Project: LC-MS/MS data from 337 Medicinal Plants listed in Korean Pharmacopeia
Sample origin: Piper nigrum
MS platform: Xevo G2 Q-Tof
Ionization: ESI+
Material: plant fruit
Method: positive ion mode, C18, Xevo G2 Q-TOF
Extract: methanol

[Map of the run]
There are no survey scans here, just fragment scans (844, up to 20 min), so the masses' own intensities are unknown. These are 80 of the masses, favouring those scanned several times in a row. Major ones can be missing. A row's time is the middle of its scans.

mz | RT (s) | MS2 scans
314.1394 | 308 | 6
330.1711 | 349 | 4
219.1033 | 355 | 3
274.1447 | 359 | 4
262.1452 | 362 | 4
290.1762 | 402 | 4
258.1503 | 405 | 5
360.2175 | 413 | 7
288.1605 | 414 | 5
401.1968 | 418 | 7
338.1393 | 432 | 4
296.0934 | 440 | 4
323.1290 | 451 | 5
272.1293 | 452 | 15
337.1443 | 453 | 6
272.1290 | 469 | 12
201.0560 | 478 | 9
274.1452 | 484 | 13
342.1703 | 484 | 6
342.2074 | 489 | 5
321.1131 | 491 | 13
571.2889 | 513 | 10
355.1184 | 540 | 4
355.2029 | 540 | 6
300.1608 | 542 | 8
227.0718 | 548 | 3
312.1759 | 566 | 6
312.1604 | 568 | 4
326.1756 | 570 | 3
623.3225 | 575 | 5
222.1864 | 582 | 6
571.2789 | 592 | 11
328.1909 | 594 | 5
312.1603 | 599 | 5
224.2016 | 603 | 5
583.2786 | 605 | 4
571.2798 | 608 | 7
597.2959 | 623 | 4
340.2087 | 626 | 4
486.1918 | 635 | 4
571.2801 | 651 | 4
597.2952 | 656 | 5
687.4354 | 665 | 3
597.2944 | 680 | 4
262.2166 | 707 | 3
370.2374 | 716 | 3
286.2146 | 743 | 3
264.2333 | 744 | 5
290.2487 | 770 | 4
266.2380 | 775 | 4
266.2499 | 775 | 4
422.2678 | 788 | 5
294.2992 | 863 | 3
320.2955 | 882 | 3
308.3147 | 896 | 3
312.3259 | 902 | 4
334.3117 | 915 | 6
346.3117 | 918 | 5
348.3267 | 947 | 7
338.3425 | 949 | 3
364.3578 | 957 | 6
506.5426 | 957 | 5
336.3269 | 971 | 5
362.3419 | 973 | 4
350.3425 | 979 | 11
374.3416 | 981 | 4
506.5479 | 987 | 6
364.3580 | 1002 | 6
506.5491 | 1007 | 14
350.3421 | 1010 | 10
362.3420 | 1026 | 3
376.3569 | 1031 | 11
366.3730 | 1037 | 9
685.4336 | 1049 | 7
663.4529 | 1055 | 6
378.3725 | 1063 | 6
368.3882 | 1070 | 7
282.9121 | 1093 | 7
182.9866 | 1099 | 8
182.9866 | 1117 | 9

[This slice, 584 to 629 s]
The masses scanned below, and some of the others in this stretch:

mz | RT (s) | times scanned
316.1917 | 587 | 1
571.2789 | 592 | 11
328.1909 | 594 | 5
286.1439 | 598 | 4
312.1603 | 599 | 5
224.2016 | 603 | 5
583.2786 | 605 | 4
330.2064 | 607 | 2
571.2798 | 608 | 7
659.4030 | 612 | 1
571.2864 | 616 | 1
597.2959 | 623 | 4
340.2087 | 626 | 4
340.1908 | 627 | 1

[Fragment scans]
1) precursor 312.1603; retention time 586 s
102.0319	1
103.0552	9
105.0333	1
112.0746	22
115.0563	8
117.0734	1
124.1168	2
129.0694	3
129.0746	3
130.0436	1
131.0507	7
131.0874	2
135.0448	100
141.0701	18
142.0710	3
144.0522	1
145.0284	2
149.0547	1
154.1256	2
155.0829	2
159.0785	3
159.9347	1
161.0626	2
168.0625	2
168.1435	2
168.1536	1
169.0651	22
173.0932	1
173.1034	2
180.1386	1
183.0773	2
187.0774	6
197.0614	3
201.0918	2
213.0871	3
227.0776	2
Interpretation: Composition C19H22NO3+; not identified further. Confidence 1.00. Class: Benzodioxoles.
Peak formulas, by exact mass: m/z 103.0552 C8H7+; m/z 115.0563 C9H7+; m/z 131.0507 C9H7O+; m/z 135.0448 C8H7O2+; m/z 141.0701 C11H9+; m/z 169.0651 C12H9O+; m/z 187.0774 C12H11O2+

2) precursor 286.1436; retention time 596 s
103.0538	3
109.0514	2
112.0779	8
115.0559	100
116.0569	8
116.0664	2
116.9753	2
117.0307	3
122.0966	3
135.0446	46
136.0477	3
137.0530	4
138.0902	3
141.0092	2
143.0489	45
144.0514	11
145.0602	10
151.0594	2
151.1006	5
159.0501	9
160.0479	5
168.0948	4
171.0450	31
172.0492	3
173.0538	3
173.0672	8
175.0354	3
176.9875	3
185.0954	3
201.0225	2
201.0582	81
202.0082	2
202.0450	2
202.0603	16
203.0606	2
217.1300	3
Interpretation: C17H19NO3, [M+H]+: Piperine or an isomer (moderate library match). O=C(C=CC=Cc1ccc2c(c1)OCO2)N1CCCCC1.
Peak formulas, by exact mass: m/z 103.0538 C8H7+; m/z 112.0779 C6H10NO+; m/z 115.0559 C9H7+; m/z 135.0446 C8H7O2+; m/z 143.0489 C10H7O+; m/z 171.0450 C11H7O2+

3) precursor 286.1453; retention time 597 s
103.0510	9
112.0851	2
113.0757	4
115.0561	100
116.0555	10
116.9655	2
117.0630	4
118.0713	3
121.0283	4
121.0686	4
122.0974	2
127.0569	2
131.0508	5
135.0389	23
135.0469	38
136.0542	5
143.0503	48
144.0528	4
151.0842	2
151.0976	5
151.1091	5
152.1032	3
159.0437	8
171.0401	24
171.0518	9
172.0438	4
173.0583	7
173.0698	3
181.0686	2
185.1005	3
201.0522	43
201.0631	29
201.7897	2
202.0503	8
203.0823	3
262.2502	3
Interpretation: Tentative composition C17H20NO3+. May be an in-source fragment. Some main peaks are unassigned, so the spectrum may be mixed.

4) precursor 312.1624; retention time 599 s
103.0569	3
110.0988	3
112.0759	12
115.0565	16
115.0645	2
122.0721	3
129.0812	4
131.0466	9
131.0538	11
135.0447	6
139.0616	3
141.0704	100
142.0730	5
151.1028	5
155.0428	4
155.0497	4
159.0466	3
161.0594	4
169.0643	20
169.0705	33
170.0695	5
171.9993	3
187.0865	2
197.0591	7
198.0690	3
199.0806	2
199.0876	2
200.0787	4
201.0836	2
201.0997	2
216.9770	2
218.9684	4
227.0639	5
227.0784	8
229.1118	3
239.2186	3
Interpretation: Tentative composition C19H22NO3+. Confidence 0.61.
Peak formulas, by exact mass: m/z 112.0759 C6H10NO+; m/z 115.0565 C9H7+; m/z 135.0447 C8H7O2+; m/z 141.0704 C11H9+
Ranked candidates for C19H21NO3 [M+H]+: 38% Piperettine, O=C(C=CC=CC=Cc1ccc2c(c1)OCO2)N1CCCCC1; 62% not listed

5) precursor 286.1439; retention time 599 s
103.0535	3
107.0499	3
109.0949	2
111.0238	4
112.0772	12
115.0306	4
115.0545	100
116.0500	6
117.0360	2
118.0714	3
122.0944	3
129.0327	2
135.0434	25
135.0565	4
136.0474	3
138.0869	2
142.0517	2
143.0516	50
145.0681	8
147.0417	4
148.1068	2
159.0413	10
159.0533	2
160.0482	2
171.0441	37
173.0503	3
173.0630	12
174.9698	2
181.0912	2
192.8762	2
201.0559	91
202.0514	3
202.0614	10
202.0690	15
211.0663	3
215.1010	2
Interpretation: Formula C17H19NO3, ion [M+H]+. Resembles Piperine (O=C(C=CC=Cc1ccc2c(c1)OCO2)N1CCCCC1) but not peak for peak; possibly an isomer.
Peak formulas, by exact mass: m/z 103.0535 C8H7+; m/z 112.0772 C6H10NO+; m/z 115.0545 C9H7+; m/z 143.0516 C10H7O+; m/z 171.0441 C11H7O2+; m/z 201.0559 C12H9O3+

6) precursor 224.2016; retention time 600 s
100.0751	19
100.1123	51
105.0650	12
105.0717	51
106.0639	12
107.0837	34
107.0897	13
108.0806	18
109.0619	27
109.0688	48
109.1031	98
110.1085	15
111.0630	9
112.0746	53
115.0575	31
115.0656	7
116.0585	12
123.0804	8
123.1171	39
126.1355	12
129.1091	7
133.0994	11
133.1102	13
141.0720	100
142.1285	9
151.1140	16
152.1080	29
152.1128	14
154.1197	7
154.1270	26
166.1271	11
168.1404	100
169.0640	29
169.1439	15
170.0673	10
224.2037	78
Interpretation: Composition C14H26NO+; not identified further.

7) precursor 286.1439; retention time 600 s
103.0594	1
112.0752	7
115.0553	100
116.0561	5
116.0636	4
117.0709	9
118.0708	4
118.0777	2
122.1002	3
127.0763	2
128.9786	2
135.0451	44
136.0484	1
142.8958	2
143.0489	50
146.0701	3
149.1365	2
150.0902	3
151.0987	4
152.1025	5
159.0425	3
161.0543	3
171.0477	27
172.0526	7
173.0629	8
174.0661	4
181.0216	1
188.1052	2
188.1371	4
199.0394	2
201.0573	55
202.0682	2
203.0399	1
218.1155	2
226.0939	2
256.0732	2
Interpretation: Level 2: Piperine | C17H19NO3 | [M+H]+ | O=C(C=CC=Cc1ccc2c(c1)OCO2)N1CCCCC1.
Peak formulas, by exact mass: m/z 112.0752 C6H10NO+ (piece *C(=O)N1CCCCC1); m/z 115.0553 C9H7+; m/z 117.0709 C9H9+; m/z 135.0451 C8H7O2+; m/z 143.0489 C10H7O+; m/z 201.0573 C12H9O3+ (piece *C(=O)C=CC=Cc1ccc2c(c1)OCO2)

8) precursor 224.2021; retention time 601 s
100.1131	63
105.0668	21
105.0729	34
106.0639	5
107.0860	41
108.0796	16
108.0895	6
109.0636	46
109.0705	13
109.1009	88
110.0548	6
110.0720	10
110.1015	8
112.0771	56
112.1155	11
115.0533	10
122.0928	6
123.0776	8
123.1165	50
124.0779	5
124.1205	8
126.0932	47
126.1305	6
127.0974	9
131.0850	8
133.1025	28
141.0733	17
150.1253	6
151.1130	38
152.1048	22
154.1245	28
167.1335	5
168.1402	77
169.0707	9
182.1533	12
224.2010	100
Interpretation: C14H26NO+; most likely C14H25NO as [M+H]+. No structure assigned. Confidence 0.96.
Peak formulas, by exact mass: m/z 100.1131 C6H14N+; m/z 107.0860 C8H11+; m/z 109.1009 C8H13+; m/z 112.0771 C6H10NO+; m/z 123.1165 C9H15+; m/z 124.0779 C7H10NO+; m/z 126.0932 C7H12NO+; m/z 151.1130 C10H15O+; m/z 154.1245 C9H16NO+; m/z 168.1402 C10H18NO+; m/z 224.2010 precursor

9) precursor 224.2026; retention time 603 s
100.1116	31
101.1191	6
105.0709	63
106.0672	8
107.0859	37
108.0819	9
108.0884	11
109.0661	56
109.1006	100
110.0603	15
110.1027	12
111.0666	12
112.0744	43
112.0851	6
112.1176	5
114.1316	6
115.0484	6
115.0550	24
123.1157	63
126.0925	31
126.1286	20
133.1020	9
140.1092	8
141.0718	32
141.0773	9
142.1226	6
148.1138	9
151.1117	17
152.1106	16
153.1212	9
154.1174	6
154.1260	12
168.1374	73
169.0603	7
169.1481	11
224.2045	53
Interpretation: C14H26NO+; most likely C14H25NO as [M+H]+. No structure assigned. Confidence 0.97.
Peak formulas, by exact mass: m/z 100.1116 C6H14N+; m/z 105.0709 C8H9+; m/z 106.0672 C7H8N+; m/z 107.0859 C8H11+; m/z 108.0819 C7H10N+; m/z 109.0661 C7H9O+; m/z 109.1006 C8H13+; m/z 110.0603 C6H8NO+; m/z 126.0925 C7H12NO+; m/z 126.1286 C8H16N+; m/z 140.1092 C8H14NO+; m/z 142.1226 C8H16NO+; m/z 151.1117 C10H15O+; m/z 224.2045 precursor

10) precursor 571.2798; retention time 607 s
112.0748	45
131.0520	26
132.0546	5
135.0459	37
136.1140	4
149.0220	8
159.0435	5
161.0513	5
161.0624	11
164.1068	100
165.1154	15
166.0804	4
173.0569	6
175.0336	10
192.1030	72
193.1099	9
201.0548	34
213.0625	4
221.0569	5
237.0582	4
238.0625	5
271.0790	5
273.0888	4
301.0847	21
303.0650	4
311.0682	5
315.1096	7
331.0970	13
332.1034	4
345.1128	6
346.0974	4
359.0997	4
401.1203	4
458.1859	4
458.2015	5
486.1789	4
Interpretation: C34H39N2O6+; most likely C34H38N2O6 as [M+H]+. No structure assigned. Confidence 0.92. Class: Benzodioxoles. A better scan would help confirm this.
Peak formulas, by exact mass: m/z 135.0459 C8H7O2+; m/z 136.1140 C9H14N+; m/z 164.1068 C10H14NO+; m/z 173.0569 C6H9N2O4+; m/z 192.1030 C11H14NO2+; m/z 193.1099 C8H17O5+; m/z 201.0548 C12H9O3+; m/z 221.0569 C10H9N2O4+; m/z 271.0790 C19H11O2+; m/z 273.0888 C14H13N2O4+; m/z 301.0847 C15H13N2O5+; m/z 311.0682 C16H11N2O5+; m/z 458.2015 C28H28NO5+
Ranked candidates for C34H38N2O6 [M+H]+: 6% O=C(C=CC1C(C(=O)N2CCCCC2)C(C=Cc2ccc3c(c2)OCO3)C1c1ccc2c(c1)OCO2)N1CCCCC1; 4% O=C(C1C=CC(c2ccc3c(c2)OCO3)C(C=Cc2ccc3c(c2)OCO3)C1C(=O)N1CCCCC1)N1CCCCC1; 90% not listed

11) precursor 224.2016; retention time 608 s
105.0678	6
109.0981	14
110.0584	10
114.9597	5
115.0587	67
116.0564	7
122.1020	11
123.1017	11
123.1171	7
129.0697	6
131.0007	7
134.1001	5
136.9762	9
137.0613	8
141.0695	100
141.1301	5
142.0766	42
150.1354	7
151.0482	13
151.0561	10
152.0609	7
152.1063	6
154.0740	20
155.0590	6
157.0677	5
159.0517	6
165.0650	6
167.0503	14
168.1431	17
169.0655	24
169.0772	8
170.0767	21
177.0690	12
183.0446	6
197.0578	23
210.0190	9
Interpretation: Composition C14H26NO+; not identified further. A better scan would help confirm this. Some main peaks are unassigned, so the spectrum may be mixed.

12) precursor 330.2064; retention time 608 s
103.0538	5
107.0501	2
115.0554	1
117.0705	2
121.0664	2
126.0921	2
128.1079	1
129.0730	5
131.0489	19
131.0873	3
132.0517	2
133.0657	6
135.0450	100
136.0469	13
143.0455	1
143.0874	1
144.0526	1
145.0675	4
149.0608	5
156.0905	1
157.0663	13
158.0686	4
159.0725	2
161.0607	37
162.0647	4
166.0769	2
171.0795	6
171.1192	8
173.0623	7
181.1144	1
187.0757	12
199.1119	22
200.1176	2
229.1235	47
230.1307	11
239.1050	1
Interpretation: Composition C20H28NO3+; not identified further. Confidence 1.00.
Peak formulas, by exact mass: m/z 103.0538 C8H7+; m/z 131.0489 C9H7O+; m/z 133.0657 C9H9O+; m/z 135.0450 C8H7O2+; m/z 149.0608 C9H9O2+; m/z 157.0663 C11H9O+; m/z 161.0607 C10H9O2+; m/z 171.1192 C13H15+; m/z 173.0623 C11H9O2+; m/z 187.0757 C12H11O2+; m/z 199.1119 C14H15O+; m/z 229.1235 C15H17O2+

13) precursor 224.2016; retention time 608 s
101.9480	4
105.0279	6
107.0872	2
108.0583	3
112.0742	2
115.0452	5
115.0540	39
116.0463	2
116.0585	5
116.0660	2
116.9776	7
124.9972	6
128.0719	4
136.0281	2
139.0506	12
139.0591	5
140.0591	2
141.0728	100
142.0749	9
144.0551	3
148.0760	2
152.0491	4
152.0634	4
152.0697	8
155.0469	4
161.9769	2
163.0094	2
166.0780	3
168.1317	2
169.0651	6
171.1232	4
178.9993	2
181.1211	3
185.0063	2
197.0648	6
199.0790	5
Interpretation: Composition C14H26NO+; not identified further. A better scan would help confirm this. Some main peaks are unassigned, so the spectrum may be mixed.

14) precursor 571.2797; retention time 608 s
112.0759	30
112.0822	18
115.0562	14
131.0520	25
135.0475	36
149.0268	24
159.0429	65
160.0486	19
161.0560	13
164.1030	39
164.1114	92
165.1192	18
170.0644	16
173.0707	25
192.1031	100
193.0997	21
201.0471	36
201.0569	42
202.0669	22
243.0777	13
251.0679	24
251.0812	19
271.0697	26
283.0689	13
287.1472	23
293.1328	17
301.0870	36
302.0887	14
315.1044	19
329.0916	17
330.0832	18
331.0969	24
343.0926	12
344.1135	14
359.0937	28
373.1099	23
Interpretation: C34H39N2O6+; most likely C34H38N2O6 as [M+H]+. No structure assigned. Confidence 0.92. Class: Benzodioxoles. A better scan would help confirm this.
Peak formulas, by exact mass: m/z 112.0759 C6H10NO+; m/z 115.0562 C9H7+; m/z 161.0560 C5H9N2O4+; m/z 173.0707 C10H9N2O+; m/z 192.1031 C11H14NO2+; m/z 193.0997 C10H13N2O2+; m/z 201.0569 C12H9O3+; m/z 202.0669 C15H8N+; m/z 243.0777 C13H11N2O3+; m/z 251.0679 C11H11N2O5+; m/z 287.1472 C21H19O+; m/z 301.0870 C20H13O3+; m/z 315.1044 C21H15O3+; m/z 343.0926 C17H15N2O6+; m/z 344.1135 C18H18NO6+; m/z 359.0937 C22H15O5+; m/z 373.1099 C23H17O5+
Ranked candidates for C34H38N2O6 [M+H]+: 6% O=C(C=CC1C(C(=O)N2CCCCC2)C(C=Cc2ccc3c(c2)OCO3)C1c1ccc2c(c1)OCO2)N1CCCCC1; 4% O=C(C1C=CC(c2ccc3c(c2)OCO3)C(C=Cc2ccc3c(c2)OCO3)C1C(=O)N1CCCCC1)N1CCCCC1; 90% not listed

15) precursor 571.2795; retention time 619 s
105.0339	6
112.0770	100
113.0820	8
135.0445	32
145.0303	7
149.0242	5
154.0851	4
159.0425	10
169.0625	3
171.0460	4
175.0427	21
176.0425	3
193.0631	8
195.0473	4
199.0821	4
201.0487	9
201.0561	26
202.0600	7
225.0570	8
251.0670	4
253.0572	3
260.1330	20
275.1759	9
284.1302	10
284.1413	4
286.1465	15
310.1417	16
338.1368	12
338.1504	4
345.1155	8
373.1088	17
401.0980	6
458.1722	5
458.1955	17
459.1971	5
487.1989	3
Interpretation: Composition C34H39N2O6+; not identified further. A better scan would help confirm this. Confidence 0.96.
Peak formulas, by exact mass: m/z 105.0339 C7H5O+; m/z 112.0770 C6H10NO+; m/z 135.0445 C8H7O2+; m/z 145.0303 C9H5O2+; m/z 149.0242 C8H5O3+; m/z 159.0425 C5H7N2O4+; m/z 193.0631 C9H9N2O3+; m/z 201.0561 C12H9O3+; m/z 225.0570 C14H9O3+; m/z 251.0670 C11H11N2O5+; m/z 275.1759 C16H23N2O2+; m/z 284.1302 C17H18NO3+; m/z 286.1465 C17H20NO3+; m/z 345.1155 C22H17O4+; m/z 373.1088 C23H17O5+; m/z 458.1955 C28H28NO5+

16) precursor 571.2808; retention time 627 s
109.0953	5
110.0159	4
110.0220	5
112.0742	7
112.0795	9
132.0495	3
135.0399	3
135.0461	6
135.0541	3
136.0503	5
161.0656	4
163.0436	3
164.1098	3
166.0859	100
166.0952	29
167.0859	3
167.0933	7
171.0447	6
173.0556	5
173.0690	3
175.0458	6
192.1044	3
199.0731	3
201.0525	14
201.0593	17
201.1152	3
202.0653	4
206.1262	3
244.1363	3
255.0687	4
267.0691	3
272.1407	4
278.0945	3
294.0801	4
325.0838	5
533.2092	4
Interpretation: Composition C34H39N2O6+; not identified further. A better scan would help confirm this. Confidence 0.97.
Peak formulas, by exact mass: m/z 135.0461 C8H7O2+; m/z 166.0859 C9H12NO2+; m/z 167.0933 C6H15O5+; m/z 171.0447 C11H7O2+; m/z 173.0556 C6H9N2O4+; m/z 201.0525 C7H9N2O5+; m/z 255.0687 C15H11O4+; m/z 325.0838 C17H13N2O5+

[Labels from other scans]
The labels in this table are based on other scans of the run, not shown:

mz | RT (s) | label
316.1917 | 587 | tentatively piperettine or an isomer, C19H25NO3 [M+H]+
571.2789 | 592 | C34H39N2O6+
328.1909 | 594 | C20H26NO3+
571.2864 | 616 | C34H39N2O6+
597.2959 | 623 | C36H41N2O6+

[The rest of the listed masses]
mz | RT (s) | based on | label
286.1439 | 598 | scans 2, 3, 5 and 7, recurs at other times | putatively Piperine, C17H19NO3 [M+H]+ (perhaps background, or a peak's tail)
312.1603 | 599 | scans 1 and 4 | C19H22NO3+
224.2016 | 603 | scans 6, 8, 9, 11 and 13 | probably C14H25NO [M+H]+
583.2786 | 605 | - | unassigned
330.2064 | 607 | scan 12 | C20H28NO3+
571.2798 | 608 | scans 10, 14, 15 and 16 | probably C34H38N2O6 [M+H]+
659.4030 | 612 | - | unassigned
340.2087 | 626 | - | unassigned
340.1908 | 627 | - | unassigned